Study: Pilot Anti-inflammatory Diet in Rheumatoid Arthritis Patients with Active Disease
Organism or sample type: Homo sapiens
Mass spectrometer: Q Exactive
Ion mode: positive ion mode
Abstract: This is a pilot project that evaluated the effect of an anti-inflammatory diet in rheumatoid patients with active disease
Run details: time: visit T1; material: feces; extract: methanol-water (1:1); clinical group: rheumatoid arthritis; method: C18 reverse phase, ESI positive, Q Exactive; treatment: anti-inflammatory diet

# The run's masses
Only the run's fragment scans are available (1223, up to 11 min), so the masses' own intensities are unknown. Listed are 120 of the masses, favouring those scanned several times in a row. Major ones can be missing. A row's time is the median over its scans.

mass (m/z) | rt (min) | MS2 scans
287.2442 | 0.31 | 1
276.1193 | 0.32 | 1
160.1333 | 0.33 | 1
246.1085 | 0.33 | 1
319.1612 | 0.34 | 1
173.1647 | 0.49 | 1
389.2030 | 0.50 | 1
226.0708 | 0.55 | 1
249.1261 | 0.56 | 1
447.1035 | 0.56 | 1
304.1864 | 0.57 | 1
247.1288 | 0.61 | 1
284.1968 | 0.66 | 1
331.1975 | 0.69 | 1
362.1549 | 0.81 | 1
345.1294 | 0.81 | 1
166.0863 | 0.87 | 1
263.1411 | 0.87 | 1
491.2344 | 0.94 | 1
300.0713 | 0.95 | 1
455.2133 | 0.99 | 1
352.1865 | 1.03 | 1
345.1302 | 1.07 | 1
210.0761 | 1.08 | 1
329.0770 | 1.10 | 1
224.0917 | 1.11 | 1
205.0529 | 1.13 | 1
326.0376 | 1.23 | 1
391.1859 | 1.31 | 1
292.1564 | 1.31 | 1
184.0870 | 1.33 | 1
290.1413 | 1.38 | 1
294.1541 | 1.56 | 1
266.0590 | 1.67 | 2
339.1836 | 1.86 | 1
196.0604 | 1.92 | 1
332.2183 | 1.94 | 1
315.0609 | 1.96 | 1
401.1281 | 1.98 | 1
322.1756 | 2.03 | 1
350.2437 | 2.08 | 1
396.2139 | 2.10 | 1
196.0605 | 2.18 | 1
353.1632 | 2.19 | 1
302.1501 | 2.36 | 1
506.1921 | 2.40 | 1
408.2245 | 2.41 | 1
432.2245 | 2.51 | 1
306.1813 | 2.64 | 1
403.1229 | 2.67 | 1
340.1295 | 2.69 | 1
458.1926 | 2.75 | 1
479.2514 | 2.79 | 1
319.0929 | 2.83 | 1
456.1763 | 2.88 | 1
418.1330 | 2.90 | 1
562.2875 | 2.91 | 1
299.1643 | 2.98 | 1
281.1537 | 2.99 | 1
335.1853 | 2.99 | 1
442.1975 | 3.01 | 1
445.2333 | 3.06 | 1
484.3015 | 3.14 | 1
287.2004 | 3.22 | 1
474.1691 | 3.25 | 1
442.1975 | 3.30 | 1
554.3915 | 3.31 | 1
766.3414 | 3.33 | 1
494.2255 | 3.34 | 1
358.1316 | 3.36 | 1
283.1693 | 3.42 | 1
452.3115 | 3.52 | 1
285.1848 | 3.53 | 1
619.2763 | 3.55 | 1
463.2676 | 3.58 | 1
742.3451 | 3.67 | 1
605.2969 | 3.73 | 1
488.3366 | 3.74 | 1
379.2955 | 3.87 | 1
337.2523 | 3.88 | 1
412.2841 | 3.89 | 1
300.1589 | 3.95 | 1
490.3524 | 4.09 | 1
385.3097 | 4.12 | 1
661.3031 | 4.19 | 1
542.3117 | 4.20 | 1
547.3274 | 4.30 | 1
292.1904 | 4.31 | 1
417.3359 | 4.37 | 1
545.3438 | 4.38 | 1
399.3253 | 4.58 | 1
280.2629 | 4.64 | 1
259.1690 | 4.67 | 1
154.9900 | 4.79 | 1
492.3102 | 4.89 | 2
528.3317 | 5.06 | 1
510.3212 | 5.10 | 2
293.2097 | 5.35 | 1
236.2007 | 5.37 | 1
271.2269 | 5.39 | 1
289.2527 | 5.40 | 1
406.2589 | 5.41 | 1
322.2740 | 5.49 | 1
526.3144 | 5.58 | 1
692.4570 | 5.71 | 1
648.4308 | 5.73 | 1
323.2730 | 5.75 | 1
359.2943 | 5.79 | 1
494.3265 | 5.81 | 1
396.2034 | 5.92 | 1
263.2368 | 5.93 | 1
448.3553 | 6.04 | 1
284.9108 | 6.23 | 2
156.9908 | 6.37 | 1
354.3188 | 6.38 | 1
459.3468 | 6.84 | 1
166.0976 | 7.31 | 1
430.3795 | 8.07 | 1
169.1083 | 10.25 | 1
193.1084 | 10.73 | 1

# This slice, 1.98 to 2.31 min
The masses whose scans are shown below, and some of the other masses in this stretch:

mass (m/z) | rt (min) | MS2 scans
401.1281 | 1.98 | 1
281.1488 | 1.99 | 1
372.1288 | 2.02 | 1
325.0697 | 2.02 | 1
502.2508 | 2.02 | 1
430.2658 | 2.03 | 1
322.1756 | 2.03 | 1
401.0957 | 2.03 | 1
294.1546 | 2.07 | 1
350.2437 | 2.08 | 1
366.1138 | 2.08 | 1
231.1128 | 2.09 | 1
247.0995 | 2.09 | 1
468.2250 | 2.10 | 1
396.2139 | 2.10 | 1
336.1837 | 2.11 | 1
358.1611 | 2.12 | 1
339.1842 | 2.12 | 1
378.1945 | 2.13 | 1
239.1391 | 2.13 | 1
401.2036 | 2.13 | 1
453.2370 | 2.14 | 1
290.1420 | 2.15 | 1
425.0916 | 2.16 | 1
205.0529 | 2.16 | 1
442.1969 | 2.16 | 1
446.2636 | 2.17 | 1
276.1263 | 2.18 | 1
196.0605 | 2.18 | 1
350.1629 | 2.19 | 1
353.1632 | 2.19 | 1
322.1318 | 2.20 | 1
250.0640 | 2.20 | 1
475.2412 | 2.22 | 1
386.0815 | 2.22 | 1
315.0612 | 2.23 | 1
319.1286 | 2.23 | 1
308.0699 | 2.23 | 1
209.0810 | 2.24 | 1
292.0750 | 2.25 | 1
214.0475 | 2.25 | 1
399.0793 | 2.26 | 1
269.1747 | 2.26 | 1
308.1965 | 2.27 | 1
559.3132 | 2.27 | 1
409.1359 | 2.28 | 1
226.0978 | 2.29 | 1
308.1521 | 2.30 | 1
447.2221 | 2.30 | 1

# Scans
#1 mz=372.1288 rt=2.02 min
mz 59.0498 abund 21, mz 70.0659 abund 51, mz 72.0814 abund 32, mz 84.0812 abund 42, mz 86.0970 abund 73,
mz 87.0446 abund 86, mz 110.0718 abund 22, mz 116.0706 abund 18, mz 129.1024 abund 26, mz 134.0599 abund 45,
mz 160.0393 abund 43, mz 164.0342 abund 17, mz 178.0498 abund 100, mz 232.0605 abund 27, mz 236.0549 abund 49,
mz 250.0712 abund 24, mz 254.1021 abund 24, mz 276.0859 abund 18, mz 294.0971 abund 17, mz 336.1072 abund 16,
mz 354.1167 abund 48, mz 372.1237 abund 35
C16H22NO9+; most likely C16H21NO9 as [M+H]+. No structure assigned.
Fragment ions: 59.0498 C3H7O+ | 70.0659 C4H8N+ | 72.0814 C4H10N+ | 84.0812 C5H10N+ | 86.0970 C5H12N+ | 87.0446 C4H7O2+ | 116.0706 C5H10NO2+ | 134.0599 C8H8NO+ | 160.0393 C9H6NO2+ | 164.0342 C8H6NO3+ | 178.0498 C9H8NO3+ | 236.0549 C11H10NO5+ | 250.0712 C12H12NO5+ | 254.1021 C12H16NO5+ | 294.0971 C14H16NO6+ | 336.1072 C16H18NO7+

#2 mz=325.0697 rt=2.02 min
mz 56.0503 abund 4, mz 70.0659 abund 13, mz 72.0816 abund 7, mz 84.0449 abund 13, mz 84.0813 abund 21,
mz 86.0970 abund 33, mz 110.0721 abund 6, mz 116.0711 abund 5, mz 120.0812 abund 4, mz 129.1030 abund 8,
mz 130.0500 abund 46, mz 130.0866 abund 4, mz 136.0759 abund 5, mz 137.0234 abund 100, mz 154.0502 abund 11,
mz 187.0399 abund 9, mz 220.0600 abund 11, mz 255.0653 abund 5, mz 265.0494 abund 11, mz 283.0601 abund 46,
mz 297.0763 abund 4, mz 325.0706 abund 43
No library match. Tentative formulas, best first: C10H17N2O8S+ 0.33; C13H14ClN4O4+ 0.18. Mass differences fit C2H2O to 283.0601, C2H4O2 to 265.0494. Fragments with one fitting formula: 154.0502 C7H8NO3+, 130.0500 C5H8NO3+, 129.1030 C6H13N2O+, 86.0970 C5H12N+, 84.0813 C5H10N+, 84.0449 C4H6NO+. Possible markers: 86.0970 (leucine or isoleucine immonium), 84.0813 (lysine or pipecolate immonium).

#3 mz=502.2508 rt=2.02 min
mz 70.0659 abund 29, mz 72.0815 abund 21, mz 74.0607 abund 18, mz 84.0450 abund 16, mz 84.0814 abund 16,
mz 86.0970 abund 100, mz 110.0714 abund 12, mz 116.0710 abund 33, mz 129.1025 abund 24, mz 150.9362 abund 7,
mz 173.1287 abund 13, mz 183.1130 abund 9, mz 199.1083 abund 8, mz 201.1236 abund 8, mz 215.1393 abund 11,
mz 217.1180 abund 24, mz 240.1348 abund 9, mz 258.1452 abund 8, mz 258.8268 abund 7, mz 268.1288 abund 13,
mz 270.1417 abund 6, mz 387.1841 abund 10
C21H36N5O9+; most likely C21H35N5O9 as [M+H]+. No structure assigned.
Fragment ions: 70.0659 C4H8N+ | 72.0815 C4H10N+ | 74.0607 C3H8NO+ | 84.0450 C4H6NO+ | 84.0814 C5H10N+ | 86.0970 C5H12N+ | 110.0714 C5H8N3+ | 116.0710 C5H10NO2+ | 129.1025 C6H13N2O+ | 173.1287 C8H17N2O2+ | 183.1130 C9H15N2O2+ | 199.1083 C9H15N2O3+ | 201.1236 C9H17N2O3+ | 215.1393 C10H19N2O3+ | 217.1180 C9H17N2O4+ | 240.1348 C11H18N3O3+ | 258.1452 C11H20N3O4+ | 268.1288 C12H18N3O4+ | 270.1417 C7H20N5O6+

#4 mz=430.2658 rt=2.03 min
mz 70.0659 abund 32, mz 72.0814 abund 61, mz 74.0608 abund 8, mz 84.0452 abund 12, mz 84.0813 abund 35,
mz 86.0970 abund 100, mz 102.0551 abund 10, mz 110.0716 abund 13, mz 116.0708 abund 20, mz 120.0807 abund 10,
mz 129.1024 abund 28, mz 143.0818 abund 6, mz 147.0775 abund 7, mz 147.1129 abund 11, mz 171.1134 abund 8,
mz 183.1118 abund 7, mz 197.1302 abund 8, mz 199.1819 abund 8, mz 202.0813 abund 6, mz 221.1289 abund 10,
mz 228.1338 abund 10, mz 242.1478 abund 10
C19H36N5O6+; most likely C19H35N5O6 as [M+H]+. No structure assigned. This scan alone may not settle the call.
Fragment ions: 70.0659 C4H8N+ | 72.0814 C4H10N+ | 74.0608 C3H8NO+ | 84.0452 C4H6NO+ | 84.0813 C5H10N+ | 86.0970 C5H12N+ | 102.0551 C4H8NO2+ | 110.0716 C5H8N3+ | 116.0708 C5H10NO2+ | 120.0807 C8H10N+ | 129.1024 C6H13N2O+ | 143.0818 C6H11N2O2+ | 147.0775 C5H11N2O3+ | 147.1129 C6H15N2O2+ | 171.1134 C8H15N2O2+ | 221.1289 C12H17N2O2+ | 228.1338 C10H18N3O3+

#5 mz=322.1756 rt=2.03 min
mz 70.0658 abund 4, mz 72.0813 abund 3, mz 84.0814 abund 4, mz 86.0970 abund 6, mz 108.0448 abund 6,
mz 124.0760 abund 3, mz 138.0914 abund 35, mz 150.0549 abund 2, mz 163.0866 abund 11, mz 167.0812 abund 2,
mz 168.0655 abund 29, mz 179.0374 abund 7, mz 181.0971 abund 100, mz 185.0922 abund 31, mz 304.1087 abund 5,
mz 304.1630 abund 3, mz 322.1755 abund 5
Best ion formula, uncertain: C16H24N3O4+. Another ion of the same compound would help confirm this.
Fragment ions: 70.0658 C4H8N+ | 84.0814 C5H10N+ | 86.0970 C5H12N+ | 108.0448 C6H6NO+ | 138.0914 C8H12NO+ | 163.0866 C9H11N2O+ | 168.0655 C8H10NO3+ | 181.0971 C9H13N2O2+ | 185.0922 C8H13N2O3+ | 322.1755 C16H24N3O4+ (precursor)

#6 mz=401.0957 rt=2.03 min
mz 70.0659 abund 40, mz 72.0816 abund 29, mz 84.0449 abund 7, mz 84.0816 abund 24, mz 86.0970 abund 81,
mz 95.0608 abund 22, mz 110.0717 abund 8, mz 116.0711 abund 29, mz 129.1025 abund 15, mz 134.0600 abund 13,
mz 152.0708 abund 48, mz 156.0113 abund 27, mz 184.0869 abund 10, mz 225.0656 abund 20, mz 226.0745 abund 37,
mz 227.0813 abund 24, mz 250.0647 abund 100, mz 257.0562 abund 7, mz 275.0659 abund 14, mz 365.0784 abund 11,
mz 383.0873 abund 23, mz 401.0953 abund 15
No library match. Formula: undetermined. Fragments with one fitting formula: 152.0708 C8H10NO2+, 129.1025 C6H13N2O+, 116.0711 C5H10NO2+, 110.0717 C5H8N3+, 95.0608 C5H7N2+, 86.0970 C5H12N+, 84.0449 C4H6NO+. Possible markers: 86.0970 (leucine or isoleucine immonium).

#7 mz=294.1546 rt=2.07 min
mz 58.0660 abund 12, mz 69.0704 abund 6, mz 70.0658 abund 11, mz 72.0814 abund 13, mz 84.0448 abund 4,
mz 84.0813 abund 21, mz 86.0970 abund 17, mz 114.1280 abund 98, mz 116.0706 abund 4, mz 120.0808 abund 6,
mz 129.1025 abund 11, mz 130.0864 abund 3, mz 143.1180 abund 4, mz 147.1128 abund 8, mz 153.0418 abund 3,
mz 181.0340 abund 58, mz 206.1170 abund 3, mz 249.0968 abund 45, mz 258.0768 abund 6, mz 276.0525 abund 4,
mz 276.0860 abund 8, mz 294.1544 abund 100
Best ion formula, uncertain: C12H24NO7+. The call may need more than this one scan.
Fragment ions: 58.0660 C3H8N+ | 69.0704 C5H9+ | 70.0658 C4H8N+ | 72.0814 C4H10N+ | 84.0813 C5H10N+ | 86.0970 C5H12N+ | 114.1280 C7H16N+ | 120.0808 C8H10N+ | 181.0340 C5H9O7+ | 249.0968 C10H17O7+ | 294.1544 C12H24NO7+ (precursor)
Candidates for C12H23NO7 [M+H]+, with the chance of each: 28% CC(C)CC(NC(C=O)C(O)C(O)C(O)CO)C(=O)O | 4% CC(C)CC(NCC(=O)C(O)C(O)C(O)CO)C(=O)O | 68% something else

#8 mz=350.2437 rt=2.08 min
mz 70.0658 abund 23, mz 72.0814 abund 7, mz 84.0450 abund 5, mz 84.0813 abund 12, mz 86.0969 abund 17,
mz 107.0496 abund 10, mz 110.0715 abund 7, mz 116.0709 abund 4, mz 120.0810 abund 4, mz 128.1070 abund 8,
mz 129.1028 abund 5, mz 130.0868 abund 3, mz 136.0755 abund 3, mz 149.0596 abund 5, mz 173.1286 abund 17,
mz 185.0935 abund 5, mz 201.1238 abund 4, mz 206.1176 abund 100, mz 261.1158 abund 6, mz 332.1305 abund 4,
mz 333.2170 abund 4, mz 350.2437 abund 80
C19H32N3O3+ fits the precursor's mass; [M+H]+ of C19H31N3O3. Structure not assigned.
Fragment ions: 70.0658 C4H8N+ | 72.0814 C4H10N+ | 84.0450 C4H6NO+ | 84.0813 C5H10N+ | 86.0969 C5H12N+ | 107.0496 C7H7O+ | 110.0715 C5H8N3+ | 120.0810 C8H10N+ | 128.1070 C7H14NO+ | 129.1028 C6H13N2O+ | 149.0596 C9H9O2+ | 173.1286 C8H17N2O2+ | 201.1238 C9H17N2O3+ | 206.1176 C12H16NO2+ | 350.2437 C19H32N3O3+ (precursor)

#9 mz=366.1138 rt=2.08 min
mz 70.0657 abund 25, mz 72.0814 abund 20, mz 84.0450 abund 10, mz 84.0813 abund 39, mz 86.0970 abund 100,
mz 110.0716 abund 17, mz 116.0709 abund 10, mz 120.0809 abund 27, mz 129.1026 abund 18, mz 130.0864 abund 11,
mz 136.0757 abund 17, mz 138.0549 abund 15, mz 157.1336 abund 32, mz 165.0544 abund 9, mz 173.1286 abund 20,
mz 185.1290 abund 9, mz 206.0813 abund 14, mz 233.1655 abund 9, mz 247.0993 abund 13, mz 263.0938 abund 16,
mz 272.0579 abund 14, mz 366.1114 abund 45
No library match. Tentative formulas, best first: C12H20N3O10+ 0.71. Top candidate: [M+H]+ of C12H19N3O10. Assuming C12H20N3O10+: fragments: 206.0813 C11H12NO3+, 185.1290 C9H17N2O2+, 173.1286 C8H17N2O2+, 165.0544 C9H9O3+, 157.1336 C8H17N2O+, 138.0549 C7H8NO2+, 136.0757 C8H10NO+, 130.0864 C6H12NO2+, 129.1026 C6H13N2O+, 120.0809 C8H10N+, 116.0709 C5H10NO2+, 110.0716 C5H8N3+, 86.0970 C5H12N+, 84.0813 C5H10N+, 84.0450 C4H6NO+, 72.0814 C4H10N+, 70.0657 C4H8N+.

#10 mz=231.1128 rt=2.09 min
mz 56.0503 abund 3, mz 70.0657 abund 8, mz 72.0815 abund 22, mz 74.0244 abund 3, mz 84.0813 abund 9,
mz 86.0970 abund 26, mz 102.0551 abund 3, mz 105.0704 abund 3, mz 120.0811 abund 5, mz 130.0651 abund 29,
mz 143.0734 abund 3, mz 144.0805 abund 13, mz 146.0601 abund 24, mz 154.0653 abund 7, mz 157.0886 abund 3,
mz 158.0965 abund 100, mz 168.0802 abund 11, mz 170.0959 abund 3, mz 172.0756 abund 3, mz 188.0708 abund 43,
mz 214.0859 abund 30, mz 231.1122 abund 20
Level 2: Tetrahydroharman-3-carboxylic acid | C13H14N2O2 | [M+H]+ | CC1NC(C(=O)O)Cc2c1[nH]c1ccccc21.
Fragment ions: 56.0503 C3H6N+ | 74.0244 C2H4NO2+ | 102.0551 C4H8NO2+ | 130.0651 C9H8N+ indolylmethyl (quinolinium) | 144.0805 C10H10N+ | 146.0601 C9H8NO+ | 154.0653 C11H8N+ | 158.0965 C11H12N+ | 168.0802 C12H10N+ | 170.0959 C12H12N+ | 172.0756 C11H10NO+ | 188.0708 C11H10NO2+ | 214.0859 C13H12NO2+ | 231.1122 C13H15N2O2+ (precursor)

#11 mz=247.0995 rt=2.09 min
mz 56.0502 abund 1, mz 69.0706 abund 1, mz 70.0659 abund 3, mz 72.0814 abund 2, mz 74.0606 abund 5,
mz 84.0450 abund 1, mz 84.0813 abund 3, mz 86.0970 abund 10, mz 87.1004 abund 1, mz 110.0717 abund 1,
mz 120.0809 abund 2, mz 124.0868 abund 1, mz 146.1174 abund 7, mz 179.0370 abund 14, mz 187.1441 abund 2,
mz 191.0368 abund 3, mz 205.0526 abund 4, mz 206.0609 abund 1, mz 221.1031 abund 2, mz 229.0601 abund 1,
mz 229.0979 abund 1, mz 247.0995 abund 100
C14H16ClN2+; most likely C14H15ClN2 as [M+H]+. No structure assigned. Likely class: Quinolines and derivatives.
Fragment ions: 56.0502 C3H6N+ | 69.0706 C5H9+ | 70.0659 C4H8N+ | 72.0814 C4H10N+ | 84.0813 C5H10N+ | 86.0970 C5H12N+ | 120.0809 C8H10N+ | 179.0370 C9H8ClN2+ | 191.0368 C10H8ClN2+ | 205.0526 C11H10ClN2+ | 247.0995 C14H16ClN2+ (precursor)
Candidates for C14H15ClN2 [M+H]+, with the chance of each: 25% 7-chloro-N-pent-4-en-2-ylquinolin-4-amine, C=CCC(C)Nc1ccnc2cc(Cl)ccc12 | 75% something else

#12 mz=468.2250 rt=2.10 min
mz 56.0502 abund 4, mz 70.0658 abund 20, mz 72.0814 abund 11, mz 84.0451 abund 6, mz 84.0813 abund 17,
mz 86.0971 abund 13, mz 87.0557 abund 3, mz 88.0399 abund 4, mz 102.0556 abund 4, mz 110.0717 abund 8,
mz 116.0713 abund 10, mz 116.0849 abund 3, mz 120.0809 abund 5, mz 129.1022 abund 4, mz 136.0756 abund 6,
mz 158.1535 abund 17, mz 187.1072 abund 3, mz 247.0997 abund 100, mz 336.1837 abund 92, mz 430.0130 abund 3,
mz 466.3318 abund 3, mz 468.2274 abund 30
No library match. Formula: undetermined. Mass differences fit C5H8O4 to 336.1837. Fragments with one fitting formula: 136.0756 C8H10NO+, 116.0713 C5H10NO2+, 110.0717 C5H8N3+, 86.0971 C5H12N+, 84.0813 C5H10N+, 84.0451 C4H6NO+, 72.0814 C4H10N+, 70.0658 C4H8N+. Possible markers: 84.0813 (lysine or pipecolate immonium), 70.0658 (proline immonium).

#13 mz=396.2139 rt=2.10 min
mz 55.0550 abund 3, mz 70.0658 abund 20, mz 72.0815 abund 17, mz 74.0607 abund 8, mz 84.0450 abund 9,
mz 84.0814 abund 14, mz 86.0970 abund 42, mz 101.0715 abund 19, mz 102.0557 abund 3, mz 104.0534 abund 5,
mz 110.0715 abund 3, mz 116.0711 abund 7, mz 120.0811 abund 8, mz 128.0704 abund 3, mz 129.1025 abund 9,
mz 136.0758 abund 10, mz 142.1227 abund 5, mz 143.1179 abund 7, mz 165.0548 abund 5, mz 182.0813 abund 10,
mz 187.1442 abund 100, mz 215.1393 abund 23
C19H30N3O6+; most likely C19H29N3O6 as [M+H]+. No structure assigned.
Fragment ions: 70.0658 C4H8N+ | 72.0815 C4H10N+ | 74.0607 C3H8NO+ | 84.0450 C4H6NO+ | 84.0814 C5H10N+ | 86.0970 C5H12N+ | 101.0715 C4H9N2O+ | 116.0711 C5H10NO2+ | 120.0811 C8H10N+ | 129.1025 C6H13N2O+ | 136.0758 C8H10NO+ | 142.1227 C8H16NO+ | 143.1179 C7H15N2O+ | 165.0548 C9H9O3+ | 182.0813 C9H12NO3+ | 187.1442 C9H19N2O2+ | 215.1393 C10H19N2O3+
Candidates for C19H29N3O6 [M+H]+, with the chance of each: 27% Thr-Leu-Tyr, CC(C)CC(NC(=O)C(N)C(C)O)C(=O)NC(Cc1ccc(O)cc1)C(=O)O | 11% Thr-Ile-Tyr, CCC(C)C(NC(=O)C(N)C(C)O)C(=O)NC(Cc1ccc(O)cc1)C(=O)O | 62% something else

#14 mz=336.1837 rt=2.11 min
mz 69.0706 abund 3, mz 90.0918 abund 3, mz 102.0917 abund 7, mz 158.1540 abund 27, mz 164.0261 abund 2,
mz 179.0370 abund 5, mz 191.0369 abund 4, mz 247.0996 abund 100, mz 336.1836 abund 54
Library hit: Hydroxychloroquine; C18H26ClN3O; [M+H]+; n1ccc(NC(C)CCCN(CC)CCO)c2ccc(Cl)cc12.
Fragment ions: 69.0706 C5H9+ | 90.0918 C4H12NO+ (*N(CC)CCO) | 102.0917 C5H12NO+ (*CN(CC)CCO) | 158.1540 C9H20NO+ (*C(C)CCCN(CC)CCO) | 164.0261 C9H7ClN+ (*c1ccnc2cc(Cl)ccc12) | 179.0370 C9H8ClN2+ (*Nc1ccnc2cc(Cl)ccc12) | 191.0369 C10H8ClN2+ | 247.0996 C14H16ClN2+ (*CCCC(C)Nc1ccnc2cc(Cl)ccc12) | 336.1836 C18H27ClN3O+ (precursor)

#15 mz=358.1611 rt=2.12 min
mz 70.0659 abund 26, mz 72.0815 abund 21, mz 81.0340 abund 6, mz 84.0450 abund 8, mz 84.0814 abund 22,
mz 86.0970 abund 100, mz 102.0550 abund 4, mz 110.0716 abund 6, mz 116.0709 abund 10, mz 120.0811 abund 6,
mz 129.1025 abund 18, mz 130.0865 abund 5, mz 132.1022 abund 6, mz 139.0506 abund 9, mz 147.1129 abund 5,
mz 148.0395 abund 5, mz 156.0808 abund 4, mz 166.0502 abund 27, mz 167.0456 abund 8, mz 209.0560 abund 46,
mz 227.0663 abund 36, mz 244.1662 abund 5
C15H24N3O7+; most likely C15H23N3O7 as [M+H]+. No structure assigned.
Fragment ions: 70.0659 C4H8N+ | 72.0815 C4H10N+ | 81.0340 C5H5O+ | 84.0450 C4H6NO+ | 84.0814 C5H10N+ | 86.0970 C5H12N+ | 110.0716 C5H8N3+ | 116.0709 C5H10NO2+ | 120.0811 C8H10N+ | 129.1025 C6H13N2O+ | 130.0865 C6H12NO2+ | 132.1022 C6H14NO2+ | 139.0506 C6H7N2O2+ | 147.1129 C6H15N2O2+ | 148.0395 C8H6NO2+ | 156.0808 C11H10N+ | 166.0502 C8H8NO3+ | 167.0456 C7H7N2O3+ | 209.0560 C9H9N2O4+ | 227.0663 C9H11N2O5+ | 244.1662 C11H22N3O3+

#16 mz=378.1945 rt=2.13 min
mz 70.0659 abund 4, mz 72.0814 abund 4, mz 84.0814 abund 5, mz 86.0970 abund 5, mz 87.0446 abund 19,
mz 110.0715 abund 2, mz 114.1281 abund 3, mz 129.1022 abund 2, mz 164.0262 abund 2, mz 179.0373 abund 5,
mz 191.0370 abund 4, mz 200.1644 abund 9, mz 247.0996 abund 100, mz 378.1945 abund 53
[M+H]+ of C20H28ClN3O2, probably CCN(CCCC(C)Nc1ccnc2cc(Cl)ccc12)CCOC(C)=O.
Fragment ions: 70.0659 C4H8N+ | 84.0814 C5H10N+ | 86.0970 C5H12N+ | 87.0446 C4H7O2+ (*CCOC(C)=O) | 179.0373 C9H8ClN2+ (*Nc1ccnc2cc(Cl)ccc12) | 200.1644 C11H22NO2+ (*C(C)CCCN(CC)CCOC(C)=O) | 247.0996 C14H16ClN2+ (*CCCC(C)Nc1ccnc2cc(Cl)ccc12) | 378.1945 C20H29ClN3O2+ (precursor)
Candidates for C20H28ClN3O2 [M+H]+, with the chance of each: 71% CCN(CCCC(C)Nc1ccnc2cc(Cl)ccc12)CCOC(C)=O | 29% something else

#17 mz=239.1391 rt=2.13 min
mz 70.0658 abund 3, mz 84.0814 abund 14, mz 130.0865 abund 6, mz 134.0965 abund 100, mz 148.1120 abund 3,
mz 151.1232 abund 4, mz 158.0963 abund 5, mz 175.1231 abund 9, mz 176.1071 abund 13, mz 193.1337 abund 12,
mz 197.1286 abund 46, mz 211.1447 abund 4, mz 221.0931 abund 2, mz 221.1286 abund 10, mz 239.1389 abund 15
C12H19N2O3+; most likely C12H18N2O3 as [M+H]+. No structure assigned. Likely class: Carboxylic acids and derivatives.
Fragment ions: 84.0814 C5H10N+ | 130.0865 C6H12NO2+ | 134.0965 C9H12N+ | 158.0963 C11H12N+ | 175.1231 C11H15N2+ | 176.1071 C11H14NO+ | 193.1337 C11H17N2O+ | 197.1286 C10H17N2O2+ | 221.1286 C12H17N2O2+ | 239.1389 C12H19N2O3+ (precursor)
Candidates for C12H18N2O3 [M+H]+, with the chance of each: 13% CC(=O)NC(CCCCn1cccc1)C(=O)O (in silico) | 6% CC(=O)c1cccn1CCCCC(N)C(=O)O (in silico) | 81% something else

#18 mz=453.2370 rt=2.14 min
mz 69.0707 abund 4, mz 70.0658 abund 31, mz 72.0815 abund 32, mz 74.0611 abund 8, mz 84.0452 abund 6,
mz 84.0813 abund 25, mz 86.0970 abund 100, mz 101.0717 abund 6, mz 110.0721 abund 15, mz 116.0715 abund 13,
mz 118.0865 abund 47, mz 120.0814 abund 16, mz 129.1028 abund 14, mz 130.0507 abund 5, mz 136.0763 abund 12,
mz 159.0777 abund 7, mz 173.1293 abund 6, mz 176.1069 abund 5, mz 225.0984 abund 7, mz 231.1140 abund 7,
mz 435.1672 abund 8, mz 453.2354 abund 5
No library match. Formula: undetermined. Fragments with one fitting formula: 173.1293 C8H17N2O2+, 136.0763 C8H10NO+, 129.1028 C6H13N2O+, 120.0814 C8H10N+, 118.0865 C5H12NO2+, 101.0717 C4H9N2O+, 86.0970 C5H12N+, 84.0813 C5H10N+, 70.0658 C4H8N+. Possible markers: 120.0814 (phenylalanine immonium), 86.0970 (leucine or isoleucine immonium), 84.0813 (lysine or pipecolate immonium).

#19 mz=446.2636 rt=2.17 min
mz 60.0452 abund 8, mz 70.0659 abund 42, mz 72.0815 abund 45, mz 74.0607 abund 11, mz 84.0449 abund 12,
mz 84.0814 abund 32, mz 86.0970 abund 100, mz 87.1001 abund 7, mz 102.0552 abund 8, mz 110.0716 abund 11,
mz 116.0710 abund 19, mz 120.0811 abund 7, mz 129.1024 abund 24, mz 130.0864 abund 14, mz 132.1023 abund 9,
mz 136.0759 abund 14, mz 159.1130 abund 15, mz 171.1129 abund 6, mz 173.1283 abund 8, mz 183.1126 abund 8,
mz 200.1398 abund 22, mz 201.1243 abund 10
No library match. Formula: undetermined. Fragments with one fitting formula: 171.1129 C8H15N2O2+, 159.1130 C7H15N2O2+, 136.0759 C8H10NO+, 132.1023 C6H14NO2+, 130.0864 C6H12NO2+, 129.1024 C6H13N2O+, 120.0811 C8H10N+, 116.0710 C5H10NO2+, 110.0716 C5H8N3+, 102.0552 C4H8NO2+, 86.0970 C5H12N+, 84.0814 C5H10N+, 84.0449 C4H6NO+, 74.0607 C3H8NO+, 72.0815 C4H10N+. Possible markers: 86.0970 (leucine or isoleucine immonium), 84.0814 (lysine or pipecolate immonium).

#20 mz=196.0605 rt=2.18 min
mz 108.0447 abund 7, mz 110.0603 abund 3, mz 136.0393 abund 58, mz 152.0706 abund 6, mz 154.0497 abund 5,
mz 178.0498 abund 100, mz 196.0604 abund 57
C9H10NO4+; most likely C9H9NO4 as [M+H]+. No structure assigned.
Fragment ions: 108.0447 C6H6NO+ | 136.0393 C7H6NO2+ | 152.0706 C8H10NO2+ | 154.0497 C7H8NO3+ | 178.0498 C9H8NO3+ | 196.0604 C9H10NO4+ (precursor)

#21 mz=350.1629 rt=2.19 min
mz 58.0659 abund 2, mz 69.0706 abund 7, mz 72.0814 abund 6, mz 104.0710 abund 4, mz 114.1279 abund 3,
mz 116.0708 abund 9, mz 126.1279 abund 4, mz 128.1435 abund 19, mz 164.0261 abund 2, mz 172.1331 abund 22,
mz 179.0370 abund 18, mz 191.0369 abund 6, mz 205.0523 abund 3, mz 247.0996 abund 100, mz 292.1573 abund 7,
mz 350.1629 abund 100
C18H25ClN3O2+; most likely C18H24ClN3O2 as [M+H]+. No structure assigned.
Fragment ions: 69.0706 C5H9+ | 72.0814 C4H10N+ | 104.0710 C4H10NO2+ | 116.0708 C5H10NO2+ | 128.1435 C8H18N+ | 172.1331 C9H18NO2+ | 179.0370 C9H8ClN2+ | 191.0369 C10H8ClN2+ | 247.0996 C14H16ClN2+ | 292.1573 C16H23ClN3+ | 350.1629 C18H25ClN3O2+ (precursor)
Candidates for C18H24ClN3O2 [M+H]+, with the chance of each: 19% CCN(CCCC(C)Nc1ccnc2cc(Cl)ccc12)CC(=O)O (in silico) | 81% something else

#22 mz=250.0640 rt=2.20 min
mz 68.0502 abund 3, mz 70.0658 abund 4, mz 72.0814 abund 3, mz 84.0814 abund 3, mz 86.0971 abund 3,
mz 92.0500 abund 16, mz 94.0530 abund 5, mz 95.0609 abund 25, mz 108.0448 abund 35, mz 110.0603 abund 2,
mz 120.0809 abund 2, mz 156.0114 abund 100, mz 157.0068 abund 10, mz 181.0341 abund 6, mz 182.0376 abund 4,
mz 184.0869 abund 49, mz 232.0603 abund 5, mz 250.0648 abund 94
[M+H]+ of Sulfapyridine (C11H11N3O2S); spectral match. Nc1ccc(S(=O)(=O)Nc2ccccn2)cc1.
Fragment ions: 92.0500 C6H6N+ (*c1ccc(N)cc1) | 95.0609 C5H7N2+ (*Nc1ccccn1) | 108.0448 C6H6NO+ | 156.0114 C6H6NO2S+ (*S(=O)(=O)c1ccc(N)cc1) | 157.0068 C5H5N2O2S+ (*S(=O)(=O)Nc1ccccn1) | 184.0869 C11H10N3+ | 250.0648 C11H12N3O2S+ (precursor)

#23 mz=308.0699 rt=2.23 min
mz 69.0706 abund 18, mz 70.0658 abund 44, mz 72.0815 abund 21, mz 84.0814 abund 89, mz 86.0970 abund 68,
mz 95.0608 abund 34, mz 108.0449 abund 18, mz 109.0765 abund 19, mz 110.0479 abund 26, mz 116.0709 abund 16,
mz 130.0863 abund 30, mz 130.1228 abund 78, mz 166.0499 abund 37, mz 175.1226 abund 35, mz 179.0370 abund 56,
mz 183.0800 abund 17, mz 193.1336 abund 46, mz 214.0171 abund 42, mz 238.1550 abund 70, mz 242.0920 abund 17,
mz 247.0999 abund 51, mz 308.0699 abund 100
Composition C13H14N3O4S+; not identified further. This scan alone may not settle the call.

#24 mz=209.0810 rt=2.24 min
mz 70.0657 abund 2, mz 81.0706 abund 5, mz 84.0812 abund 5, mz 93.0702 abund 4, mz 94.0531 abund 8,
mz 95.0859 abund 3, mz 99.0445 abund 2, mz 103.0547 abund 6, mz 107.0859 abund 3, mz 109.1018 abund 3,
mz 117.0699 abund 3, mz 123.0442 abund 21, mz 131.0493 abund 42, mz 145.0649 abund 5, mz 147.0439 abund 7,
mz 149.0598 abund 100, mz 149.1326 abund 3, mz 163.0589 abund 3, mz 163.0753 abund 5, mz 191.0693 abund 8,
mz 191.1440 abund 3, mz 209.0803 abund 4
Composition C11H13O4+; not identified further.
Fragment ions: 81.0706 C6H9+ | 103.0547 C8H7+ | 123.0442 C7H7O2+ | 131.0493 C9H7O+ | 145.0649 C10H9O+ | 147.0439 C9H7O2+ | 149.0598 C9H9O2+ | 163.0753 C10H11O2+ | 209.0803 C11H13O4+ (precursor)

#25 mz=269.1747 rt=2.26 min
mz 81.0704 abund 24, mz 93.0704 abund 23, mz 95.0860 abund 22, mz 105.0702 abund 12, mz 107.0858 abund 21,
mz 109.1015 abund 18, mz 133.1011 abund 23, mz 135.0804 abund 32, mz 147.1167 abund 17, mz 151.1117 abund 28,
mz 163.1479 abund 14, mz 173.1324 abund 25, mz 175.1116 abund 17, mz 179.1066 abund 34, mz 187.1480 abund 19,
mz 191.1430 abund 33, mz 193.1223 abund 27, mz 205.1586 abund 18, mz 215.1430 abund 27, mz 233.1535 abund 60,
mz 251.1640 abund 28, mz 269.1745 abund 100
C15H25O4+; most likely C15H24O4 as [M+H]+. No structure assigned.
Fragment ions: 81.0704 C6H9+ | 93.0704 C7H9+ | 95.0860 C7H11+ | 105.0702 C8H9+ | 107.0858 C8H11+ | 109.1015 C8H13+ | 133.1011 C10H13+ | 135.0804 C9H11O+ | 147.1167 C11H15+ | 151.1117 C10H15O+ | 163.1479 C12H19+ | 173.1324 C13H17+ | 175.1116 C12H15O+ | 179.1066 C11H15O2+ | 187.1480 C14H19+ | 191.1430 C13H19O+ | 193.1223 C12H17O2+ | 205.1586 C14H21O+ | 215.1430 C15H19O+ | 233.1535 C15H21O2+ | 251.1640 C15H23O3+ | 269.1745 C15H25O4+ (precursor)
Candidates for C15H24O4 [M+H]+, with the chance of each: 10% Deoxydihydro-artemisinin, CC1CCC2C(C)C(O)OC3OC4(C)CCC1C32O4 | 3% CC1CCC2C(C)COC3OC4(C)CCC1C32OO4 | 87% something else

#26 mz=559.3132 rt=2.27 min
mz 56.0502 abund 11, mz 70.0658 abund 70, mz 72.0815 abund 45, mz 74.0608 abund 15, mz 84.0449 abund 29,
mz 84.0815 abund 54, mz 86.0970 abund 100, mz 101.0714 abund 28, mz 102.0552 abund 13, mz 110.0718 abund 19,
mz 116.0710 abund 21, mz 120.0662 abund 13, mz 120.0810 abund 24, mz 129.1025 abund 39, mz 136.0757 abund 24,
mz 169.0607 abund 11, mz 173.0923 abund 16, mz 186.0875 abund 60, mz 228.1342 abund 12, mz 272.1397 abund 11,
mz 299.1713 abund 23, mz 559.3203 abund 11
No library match. Formula: undetermined. Fragments with one fitting formula: 173.0923 C7H13N2O3+, 169.0607 C7H9N2O3+, 136.0757 C8H10NO+, 129.1025 C6H13N2O+, 120.0810 C8H10N+, 120.0662 C4H10NO3+, 116.0710 C5H10NO2+, 110.0718 C5H8N3+, 102.0552 C4H8NO2+, 101.0714 C4H9N2O+, 86.0970 C5H12N+, 84.0449 C4H6NO+, 70.0658 C4H8N+. Possible markers: 136.0757 (tyrosine immonium), 120.0810 (phenylalanine immonium), 110.0718 (histidine immonium).

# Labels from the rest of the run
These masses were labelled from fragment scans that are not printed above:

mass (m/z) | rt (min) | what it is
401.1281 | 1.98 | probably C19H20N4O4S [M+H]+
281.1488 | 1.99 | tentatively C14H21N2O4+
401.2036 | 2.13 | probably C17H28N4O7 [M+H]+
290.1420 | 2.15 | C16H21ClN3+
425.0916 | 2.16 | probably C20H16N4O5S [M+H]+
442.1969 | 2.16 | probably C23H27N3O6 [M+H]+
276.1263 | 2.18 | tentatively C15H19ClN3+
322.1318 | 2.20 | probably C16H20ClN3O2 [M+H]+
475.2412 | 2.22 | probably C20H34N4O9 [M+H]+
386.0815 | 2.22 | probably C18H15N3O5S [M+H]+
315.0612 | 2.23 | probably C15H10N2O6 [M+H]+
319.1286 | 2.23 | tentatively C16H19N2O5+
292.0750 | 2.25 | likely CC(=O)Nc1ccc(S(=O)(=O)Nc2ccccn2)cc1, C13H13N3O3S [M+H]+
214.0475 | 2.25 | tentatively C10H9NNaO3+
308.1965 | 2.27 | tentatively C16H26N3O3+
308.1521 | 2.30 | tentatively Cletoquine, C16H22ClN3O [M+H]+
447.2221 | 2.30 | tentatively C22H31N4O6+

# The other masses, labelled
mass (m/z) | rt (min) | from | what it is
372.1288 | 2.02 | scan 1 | probably C16H21NO9 [M+H]+
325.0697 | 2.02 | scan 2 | unlabelled
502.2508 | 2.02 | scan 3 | probably C21H35N5O9 [M+H]+
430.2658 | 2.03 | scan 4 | probably C19H35N5O6 [M+H]+
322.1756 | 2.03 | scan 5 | tentatively C16H24N3O4+
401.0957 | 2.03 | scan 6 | unlabelled
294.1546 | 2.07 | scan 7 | tentatively C12H24NO7+
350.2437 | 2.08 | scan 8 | probably C19H31N3O3 [M+H]+
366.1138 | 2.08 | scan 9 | unlabelled
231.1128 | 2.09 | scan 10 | putatively Tetrahydroharman-3-carboxylic acid, C13H14N2O2 [M+H]+
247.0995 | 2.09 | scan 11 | probably C14H15ClN2 [M+H]+
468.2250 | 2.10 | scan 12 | unlabelled
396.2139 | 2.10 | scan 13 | probably C19H29N3O6 [M+H]+
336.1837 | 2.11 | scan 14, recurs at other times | putatively Hydroxychloroquine, C18H26ClN3O [M+H]+ (perhaps background, or a peak's tail)
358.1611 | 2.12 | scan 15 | probably C15H23N3O7 [M+H]+
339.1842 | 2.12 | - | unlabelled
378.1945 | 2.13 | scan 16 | likely CCN(CCCC(C)Nc1ccnc2cc(Cl)ccc12)CCOC(C)=O, C20H28ClN3O2 [M+H]+
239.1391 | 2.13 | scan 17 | probably C12H18N2O3 [M+H]+
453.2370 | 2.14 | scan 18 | unlabelled
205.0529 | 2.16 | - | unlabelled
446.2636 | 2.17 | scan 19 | unlabelled
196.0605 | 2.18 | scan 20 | probably C9H9NO4 [M+H]+
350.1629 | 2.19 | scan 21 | probably C18H24ClN3O2 [M+H]+
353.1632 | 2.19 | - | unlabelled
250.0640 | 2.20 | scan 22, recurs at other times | putatively Sulfapyridine, C11H11N3O2S [M+H]+, often an added standard (perhaps background, or a peak's tail)
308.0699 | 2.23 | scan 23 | probably C13H14N3O4S+
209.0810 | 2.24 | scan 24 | C11H13O4+
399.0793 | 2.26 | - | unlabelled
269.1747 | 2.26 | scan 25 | probably C15H24O4 [M+H]+
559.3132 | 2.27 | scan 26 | unlabelled
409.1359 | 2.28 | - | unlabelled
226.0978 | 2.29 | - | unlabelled